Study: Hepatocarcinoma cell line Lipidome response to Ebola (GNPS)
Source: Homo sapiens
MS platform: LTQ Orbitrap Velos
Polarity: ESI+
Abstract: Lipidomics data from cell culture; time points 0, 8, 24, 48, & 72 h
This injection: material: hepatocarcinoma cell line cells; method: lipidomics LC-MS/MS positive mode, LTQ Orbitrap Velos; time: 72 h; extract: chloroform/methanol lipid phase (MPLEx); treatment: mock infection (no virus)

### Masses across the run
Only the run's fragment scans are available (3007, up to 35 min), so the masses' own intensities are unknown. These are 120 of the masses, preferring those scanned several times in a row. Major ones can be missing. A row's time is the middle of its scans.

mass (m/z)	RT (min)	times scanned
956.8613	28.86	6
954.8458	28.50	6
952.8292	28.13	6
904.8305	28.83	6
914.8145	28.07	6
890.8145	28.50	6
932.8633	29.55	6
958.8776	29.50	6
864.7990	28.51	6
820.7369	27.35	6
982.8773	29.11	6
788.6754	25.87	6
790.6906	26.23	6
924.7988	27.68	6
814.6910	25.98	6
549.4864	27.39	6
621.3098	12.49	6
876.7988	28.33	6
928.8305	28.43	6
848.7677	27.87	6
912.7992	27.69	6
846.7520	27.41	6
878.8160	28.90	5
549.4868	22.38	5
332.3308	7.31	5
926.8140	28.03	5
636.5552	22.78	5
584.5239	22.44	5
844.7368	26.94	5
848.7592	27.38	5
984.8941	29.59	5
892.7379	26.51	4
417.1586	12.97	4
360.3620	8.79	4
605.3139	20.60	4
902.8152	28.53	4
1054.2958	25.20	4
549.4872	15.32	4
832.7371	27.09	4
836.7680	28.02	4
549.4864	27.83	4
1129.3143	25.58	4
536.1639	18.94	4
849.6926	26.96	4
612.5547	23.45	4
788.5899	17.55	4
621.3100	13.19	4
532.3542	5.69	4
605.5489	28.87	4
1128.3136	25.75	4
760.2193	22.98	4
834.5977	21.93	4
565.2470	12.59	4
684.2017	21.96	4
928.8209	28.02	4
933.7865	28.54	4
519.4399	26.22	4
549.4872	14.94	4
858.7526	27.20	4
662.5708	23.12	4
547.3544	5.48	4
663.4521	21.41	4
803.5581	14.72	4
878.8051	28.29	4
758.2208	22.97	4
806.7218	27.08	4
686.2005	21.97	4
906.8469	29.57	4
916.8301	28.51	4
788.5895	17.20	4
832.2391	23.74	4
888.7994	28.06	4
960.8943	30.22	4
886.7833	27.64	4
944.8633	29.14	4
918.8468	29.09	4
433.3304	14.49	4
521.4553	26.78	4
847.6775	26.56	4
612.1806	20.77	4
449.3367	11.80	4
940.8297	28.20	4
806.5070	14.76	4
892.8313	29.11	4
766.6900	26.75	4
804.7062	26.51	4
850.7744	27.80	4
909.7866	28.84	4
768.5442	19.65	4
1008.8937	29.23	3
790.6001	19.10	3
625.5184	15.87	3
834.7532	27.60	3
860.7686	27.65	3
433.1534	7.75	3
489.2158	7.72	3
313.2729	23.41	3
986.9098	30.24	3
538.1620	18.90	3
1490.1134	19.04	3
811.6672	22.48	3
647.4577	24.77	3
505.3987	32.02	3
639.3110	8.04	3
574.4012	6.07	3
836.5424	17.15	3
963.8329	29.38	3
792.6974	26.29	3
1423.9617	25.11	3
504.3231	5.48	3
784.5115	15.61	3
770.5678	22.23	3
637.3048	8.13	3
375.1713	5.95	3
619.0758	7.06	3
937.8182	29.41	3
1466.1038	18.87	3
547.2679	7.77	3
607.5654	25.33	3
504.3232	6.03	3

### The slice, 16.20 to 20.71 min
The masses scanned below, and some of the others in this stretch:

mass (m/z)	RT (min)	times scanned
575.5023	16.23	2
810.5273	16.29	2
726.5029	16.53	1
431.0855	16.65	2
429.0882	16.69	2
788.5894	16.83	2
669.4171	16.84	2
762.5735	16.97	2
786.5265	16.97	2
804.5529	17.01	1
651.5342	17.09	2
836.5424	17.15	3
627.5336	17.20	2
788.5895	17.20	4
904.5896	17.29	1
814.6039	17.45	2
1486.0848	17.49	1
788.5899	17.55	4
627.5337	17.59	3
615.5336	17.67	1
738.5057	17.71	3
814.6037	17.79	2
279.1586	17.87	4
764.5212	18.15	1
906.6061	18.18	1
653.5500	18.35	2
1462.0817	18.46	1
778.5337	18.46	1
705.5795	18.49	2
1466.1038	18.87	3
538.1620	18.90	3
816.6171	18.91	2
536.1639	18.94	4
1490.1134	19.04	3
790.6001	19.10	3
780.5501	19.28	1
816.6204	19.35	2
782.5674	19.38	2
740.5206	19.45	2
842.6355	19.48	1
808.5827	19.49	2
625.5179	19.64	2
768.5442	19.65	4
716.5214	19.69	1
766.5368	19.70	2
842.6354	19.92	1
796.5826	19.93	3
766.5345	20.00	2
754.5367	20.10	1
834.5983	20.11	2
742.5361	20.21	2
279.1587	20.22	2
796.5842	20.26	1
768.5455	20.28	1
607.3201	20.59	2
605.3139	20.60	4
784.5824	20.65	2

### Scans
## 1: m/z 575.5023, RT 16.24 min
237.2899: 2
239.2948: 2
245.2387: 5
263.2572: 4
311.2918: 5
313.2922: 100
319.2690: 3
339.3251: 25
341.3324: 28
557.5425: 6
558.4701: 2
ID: The ion is C37H67O4+. This scan alone may not settle the call. Much of the strong signal is not assigned to this ion.

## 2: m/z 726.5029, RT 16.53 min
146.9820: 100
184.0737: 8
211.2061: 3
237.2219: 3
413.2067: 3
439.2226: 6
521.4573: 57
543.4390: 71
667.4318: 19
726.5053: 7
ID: Ion C38H74NNaO8P+, likely [M+Na]+ of C38H74NO8P; structure open. Class: Glycerophospholipids.
Peak formulas, by exact mass: 146.9820 C2H5NaO4P+ | 439.2226 C21H37NaO6P+ | 521.4573 C33H61O4+ | 667.4318 C35H65NaO8P+ | 726.5053 precursor

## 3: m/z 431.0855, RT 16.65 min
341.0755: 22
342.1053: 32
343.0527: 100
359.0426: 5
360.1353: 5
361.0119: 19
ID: Ranked ion formulas (unconfirmed): C15H19N4O9S+, score 0.49.

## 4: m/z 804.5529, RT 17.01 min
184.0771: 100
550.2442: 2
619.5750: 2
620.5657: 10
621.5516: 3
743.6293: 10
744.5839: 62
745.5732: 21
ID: The ion is C46H79NO8P+.

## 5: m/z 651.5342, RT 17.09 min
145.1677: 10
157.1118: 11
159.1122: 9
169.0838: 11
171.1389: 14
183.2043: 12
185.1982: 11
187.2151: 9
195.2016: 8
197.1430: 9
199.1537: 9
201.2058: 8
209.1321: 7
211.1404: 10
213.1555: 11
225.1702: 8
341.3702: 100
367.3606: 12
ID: Ion formula probably C43H71O4+. Much of the strong signal is not assigned to this ion.

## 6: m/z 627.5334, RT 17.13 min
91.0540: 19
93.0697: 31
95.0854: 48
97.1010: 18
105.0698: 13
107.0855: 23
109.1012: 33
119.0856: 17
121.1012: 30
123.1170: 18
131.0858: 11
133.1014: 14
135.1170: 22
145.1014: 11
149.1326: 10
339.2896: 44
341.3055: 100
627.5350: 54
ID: Ion formula probably C41H71O4+. Class: Glycerolipids.
Peak formulas, by exact mass: 91.0540 C7H7+ | 93.0697 C7H9+ | 95.0854 C7H11+ | 97.1010 C7H13+ | 105.0698 C8H9+ | 107.0855 C8H11+ | 109.1012 C8H13+ | 119.0856 C9H11+ | 121.1012 C9H13+ | 123.1170 C9H15+ | 131.0858 C10H11+ | 133.1014 C10H13+ | 135.1170 C10H15+ | 145.1014 C11H13+ | 149.1326 C11H17+ | 339.2896 C21H39O3+ | 341.3055 C21H41O3+ | 627.5350 precursor

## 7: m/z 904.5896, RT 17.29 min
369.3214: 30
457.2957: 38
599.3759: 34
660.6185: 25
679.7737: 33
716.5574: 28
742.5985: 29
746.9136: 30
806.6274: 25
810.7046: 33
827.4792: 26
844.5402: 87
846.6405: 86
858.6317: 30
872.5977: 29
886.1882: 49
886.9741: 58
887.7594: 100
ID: Ion formula probably C47H87NO13P+.

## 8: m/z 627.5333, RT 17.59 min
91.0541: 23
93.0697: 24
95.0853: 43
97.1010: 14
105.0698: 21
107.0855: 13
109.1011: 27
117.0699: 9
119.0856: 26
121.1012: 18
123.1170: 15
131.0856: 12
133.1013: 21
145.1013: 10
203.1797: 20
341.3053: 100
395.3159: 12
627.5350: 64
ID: Ion formula probably C41H71O4+.
Peak formulas, by exact mass: 91.0541 C7H7+ | 93.0697 C7H9+ | 95.0853 C7H11+ | 97.1010 C7H13+ | 105.0698 C8H9+ | 107.0855 C8H11+ | 109.1011 C8H13+ | 117.0699 C9H9+ | 119.0856 C9H11+ | 121.1012 C9H13+ | 123.1170 C9H15+ | 131.0856 C10H11+ | 133.1013 C10H13+ | 145.1013 C11H13+ | 203.1797 C15H23+ | 341.3053 C21H41O3+ | 395.3159 C24H43O4+ | 627.5350 precursor

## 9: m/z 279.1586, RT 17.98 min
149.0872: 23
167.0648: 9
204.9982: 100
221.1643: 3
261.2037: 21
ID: The ion is C16H23O4+. This scan alone may not settle the call. Much of the strong signal is not assigned to this ion.

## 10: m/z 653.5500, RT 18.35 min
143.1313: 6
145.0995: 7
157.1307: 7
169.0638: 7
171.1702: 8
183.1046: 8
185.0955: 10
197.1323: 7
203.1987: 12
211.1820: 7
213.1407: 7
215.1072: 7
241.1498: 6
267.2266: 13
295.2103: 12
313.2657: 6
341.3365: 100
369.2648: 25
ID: The ion is C43H73O4+. This scan alone may not settle the call. Much of the strong signal is not assigned to this ion.

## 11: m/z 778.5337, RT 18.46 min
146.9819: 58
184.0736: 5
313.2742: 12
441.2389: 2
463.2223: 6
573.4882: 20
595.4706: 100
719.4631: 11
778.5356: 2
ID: Ion formula probably C42H78NNaO8P+. Class: Glycerophospholipids.
Peak formulas, by exact mass: 146.9819 C2H5NaO4P+ | 313.2742 C19H37O3+ | 463.2223 C23H37NaO6P+ | 573.4882 C37H65O4+ | 719.4631 C39H69NaO8P+ | 778.5356 precursor

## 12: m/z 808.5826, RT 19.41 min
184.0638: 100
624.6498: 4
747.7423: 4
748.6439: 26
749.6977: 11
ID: Ion formula probably C46H83NO8P+.

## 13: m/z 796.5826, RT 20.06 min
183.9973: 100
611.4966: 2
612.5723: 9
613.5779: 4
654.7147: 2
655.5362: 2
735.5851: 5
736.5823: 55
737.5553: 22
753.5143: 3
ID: Ion formula probably C45H83NO8P+. This scan alone may not settle the call. Much of the strong signal is not assigned to this ion.

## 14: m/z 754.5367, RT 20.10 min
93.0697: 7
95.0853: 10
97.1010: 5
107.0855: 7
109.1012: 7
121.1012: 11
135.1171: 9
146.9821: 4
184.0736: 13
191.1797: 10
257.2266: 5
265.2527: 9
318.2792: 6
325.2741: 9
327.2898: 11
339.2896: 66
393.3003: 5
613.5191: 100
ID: The ion is C42H77NO8P+. Class: Glycerophospholipids.
Peak formulas, by exact mass: 93.0697 C7H9+ | 95.0853 C7H11+ | 97.1010 C7H13+ | 107.0855 C8H11+ | 109.1012 C8H13+ | 121.1012 C9H13+ | 135.1171 C10H15+ | 184.0736 C5H15NO4P+ | 191.1797 C14H23+ | 257.2266 C19H29+ | 265.2527 C18H33O+ | 318.2792 C21H36NO+ | 325.2741 C20H37O3+ | 327.2898 C20H39O3+ | 339.2896 C21H39O3+ | 393.3003 C24H41O4+ | 613.5191 C40H69O4+

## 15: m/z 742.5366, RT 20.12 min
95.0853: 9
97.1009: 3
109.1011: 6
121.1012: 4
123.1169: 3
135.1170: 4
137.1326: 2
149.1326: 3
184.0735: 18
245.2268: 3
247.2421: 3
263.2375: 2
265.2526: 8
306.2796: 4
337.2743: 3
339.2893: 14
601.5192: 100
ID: The ion is C41H77NO8P+. Class: Glycerophospholipids.
Peak formulas, by exact mass: 95.0853 C7H11+ | 109.1011 C8H13+ | 121.1012 C9H13+ | 135.1170 C10H15+ | 184.0735 C5H15NO4P+ | 265.2526 C18H33O+ | 306.2796 C20H36NO+ | 339.2893 C21H39O3+ | 601.5192 C39H69O4+

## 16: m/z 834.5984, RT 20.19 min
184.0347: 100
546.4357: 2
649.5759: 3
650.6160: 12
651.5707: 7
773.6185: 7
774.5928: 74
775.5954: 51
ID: The ion is C48H85NO8P+. This scan alone may not settle the call.

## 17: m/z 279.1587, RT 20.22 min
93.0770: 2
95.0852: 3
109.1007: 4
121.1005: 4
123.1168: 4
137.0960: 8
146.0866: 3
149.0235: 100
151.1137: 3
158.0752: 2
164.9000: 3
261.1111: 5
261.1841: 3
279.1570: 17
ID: Tentatively Dibutyl phthalate, CCCCOC(=O)c1ccccc1C(=O)OCCCC or a related isomer (C16H22O4, [M+H]+). Class: Benzene and substituted derivatives.
Peak formulas, by exact mass: 109.1007 C8H13+ | 137.0960 C9H13O+ | 149.0235 C8H5O3+ | 279.1570 precursor

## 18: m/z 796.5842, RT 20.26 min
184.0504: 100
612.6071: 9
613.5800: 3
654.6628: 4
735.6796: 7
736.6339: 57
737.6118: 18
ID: Ion formula probably C45H83NO8P+. Class: Glycerophospholipids. This scan alone may not settle the call.
Peak formulas, by exact mass: 612.6071 C42H78NO+

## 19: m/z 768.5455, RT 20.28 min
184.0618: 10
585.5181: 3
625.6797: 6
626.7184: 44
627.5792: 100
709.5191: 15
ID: Ion formula probably C43H77NO8P+. The selected precursor is its M+2 isotope peak.

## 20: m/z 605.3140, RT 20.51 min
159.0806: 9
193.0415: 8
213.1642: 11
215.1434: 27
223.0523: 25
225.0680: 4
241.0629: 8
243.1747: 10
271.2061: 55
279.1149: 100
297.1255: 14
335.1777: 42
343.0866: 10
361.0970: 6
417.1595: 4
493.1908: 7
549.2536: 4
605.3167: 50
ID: [M+H]+ of Bis (2,4-di-tert-butylphenyl) pentaerythritol diphosphite (C33H50O6P2); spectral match. CC(C)(C)c1ccc(OP2OCC3(CO2)COP(Oc2ccc(C(C)(C)C)cc2C(C)(C)C)OC3)c(C(C)(C)C)c1.
Peak formulas, by exact mass: 159.0806 C11H11O+ | 213.1642 C16H21+ | 215.1434 C15H19O+ | 223.0523 C11H12O3P+ | 243.1747 C17H23O+ | 271.2061 C19H27O+ | 279.1149 C15H20O3P+ | 335.1777 C19H28O3P+ | 605.3167 precursor

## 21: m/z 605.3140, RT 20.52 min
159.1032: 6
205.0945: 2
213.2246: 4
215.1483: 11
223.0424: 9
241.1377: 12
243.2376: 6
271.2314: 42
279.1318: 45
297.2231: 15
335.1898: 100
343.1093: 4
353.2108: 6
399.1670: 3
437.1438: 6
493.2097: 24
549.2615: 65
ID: The ion is C33H51O6P2+. This scan alone may not settle the call.

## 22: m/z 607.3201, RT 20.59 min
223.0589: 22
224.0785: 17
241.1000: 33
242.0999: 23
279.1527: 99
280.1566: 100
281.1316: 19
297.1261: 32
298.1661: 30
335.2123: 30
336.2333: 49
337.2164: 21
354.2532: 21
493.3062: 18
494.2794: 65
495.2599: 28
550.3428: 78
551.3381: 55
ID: Ion formula probably C33H51O6P2+. The selected precursor is its M+2 isotope peak.

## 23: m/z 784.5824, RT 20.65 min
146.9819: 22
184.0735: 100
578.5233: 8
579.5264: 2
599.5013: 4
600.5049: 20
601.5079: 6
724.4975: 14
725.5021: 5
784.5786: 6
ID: Lipid PC 36:3 (C44H82NO8P, [M+H]+); chains and positions are not fixed.
Peak formulas, by exact mass: 184.0735 C5H15NO4P+ | 784.5786 precursor

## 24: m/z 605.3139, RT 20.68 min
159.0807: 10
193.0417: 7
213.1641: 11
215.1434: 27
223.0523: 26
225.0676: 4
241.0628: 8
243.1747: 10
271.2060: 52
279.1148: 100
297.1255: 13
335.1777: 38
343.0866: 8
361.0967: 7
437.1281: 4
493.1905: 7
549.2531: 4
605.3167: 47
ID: Putatively Bis (2,4-di-tert-butylphenyl) pentaerythritol diphosphite (C33H50O6P2, [M+H]+): CC(C)(C)c1ccc(OP2OCC3(CO2)COP(Oc2ccc(C(C)(C)C)cc2C(C)(C)C)OC3)c(C(C)(C)C)c1.
Peak formulas, by exact mass: 159.0807 C11H11O+ | 213.1641 C16H21+ | 215.1434 C15H19O+ | 223.0523 C11H12O3P+ | 243.1747 C17H23O+ | 271.2060 C19H27O+ | 279.1148 C15H20O3P+ | 335.1777 C19H28O3P+ | 605.3167 precursor

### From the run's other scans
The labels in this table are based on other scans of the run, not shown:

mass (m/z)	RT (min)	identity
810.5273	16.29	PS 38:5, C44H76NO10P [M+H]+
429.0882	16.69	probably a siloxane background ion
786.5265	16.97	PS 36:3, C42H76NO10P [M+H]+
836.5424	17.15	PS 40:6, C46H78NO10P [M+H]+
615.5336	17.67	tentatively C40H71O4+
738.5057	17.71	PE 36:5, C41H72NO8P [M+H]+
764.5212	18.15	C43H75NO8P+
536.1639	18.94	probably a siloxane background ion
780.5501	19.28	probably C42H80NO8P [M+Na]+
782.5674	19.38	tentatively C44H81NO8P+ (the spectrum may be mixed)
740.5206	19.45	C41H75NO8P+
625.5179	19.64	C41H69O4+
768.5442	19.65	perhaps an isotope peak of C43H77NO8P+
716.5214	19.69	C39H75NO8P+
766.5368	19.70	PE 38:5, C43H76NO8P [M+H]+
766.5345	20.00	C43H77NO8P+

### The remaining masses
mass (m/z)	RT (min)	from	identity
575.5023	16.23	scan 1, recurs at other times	probably C37H67O4+ (the spectrum may be mixed) (perhaps background, or a peak's tail)
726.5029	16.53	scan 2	probably C38H74NO8P [M+Na]+
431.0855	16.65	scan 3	unknown
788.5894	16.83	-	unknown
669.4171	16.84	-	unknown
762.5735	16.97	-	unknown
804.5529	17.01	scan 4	probably C46H79NO8P+
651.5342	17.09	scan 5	tentatively C43H71O4+ (the spectrum may be mixed)
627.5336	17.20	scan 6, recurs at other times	tentatively C41H71O4+ (perhaps background, or a peak's tail)
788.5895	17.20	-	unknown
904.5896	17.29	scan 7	tentatively C47H87NO13P+
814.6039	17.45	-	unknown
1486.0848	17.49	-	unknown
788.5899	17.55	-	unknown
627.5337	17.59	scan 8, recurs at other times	tentatively C41H71O4+ (perhaps background, or a peak's tail)
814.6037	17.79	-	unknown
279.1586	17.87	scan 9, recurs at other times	probably C16H23O4+ (the spectrum may be mixed) (perhaps background, or a peak's tail)
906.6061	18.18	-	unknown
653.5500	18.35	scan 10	probably C43H73O4+ (the spectrum may be mixed)
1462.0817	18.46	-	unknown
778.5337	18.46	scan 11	tentatively C42H78NNaO8P+
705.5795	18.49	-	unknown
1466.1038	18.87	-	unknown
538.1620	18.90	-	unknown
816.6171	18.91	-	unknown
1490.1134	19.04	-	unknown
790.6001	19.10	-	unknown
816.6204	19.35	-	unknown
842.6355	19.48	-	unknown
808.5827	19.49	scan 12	tentatively C46H83NO8P+
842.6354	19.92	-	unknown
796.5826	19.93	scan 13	tentatively C45H83NO8P+ (the spectrum may be mixed)
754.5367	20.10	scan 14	C42H77NO8P+
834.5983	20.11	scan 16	probably C48H85NO8P+
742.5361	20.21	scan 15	C41H77NO8P+
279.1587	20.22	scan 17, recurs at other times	tentatively Dibutyl phthalate or an isomer, C16H22O4 [M+H]+, usually a lab contaminant (perhaps background, or a peak's tail)
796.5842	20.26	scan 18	tentatively C45H83NO8P+
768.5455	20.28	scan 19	perhaps an isotope peak of C43H77NO8P+
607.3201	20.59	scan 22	perhaps an isotope peak of C33H51O6P2+
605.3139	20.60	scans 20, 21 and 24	putatively Bis (2,4-di-tert-butylphenyl) pentaerythritol diphosphite, C33H50O6P2 [M+H]+, usually a lab contaminant
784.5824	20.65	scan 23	PC 36:3, C44H82NO8P [M+H]+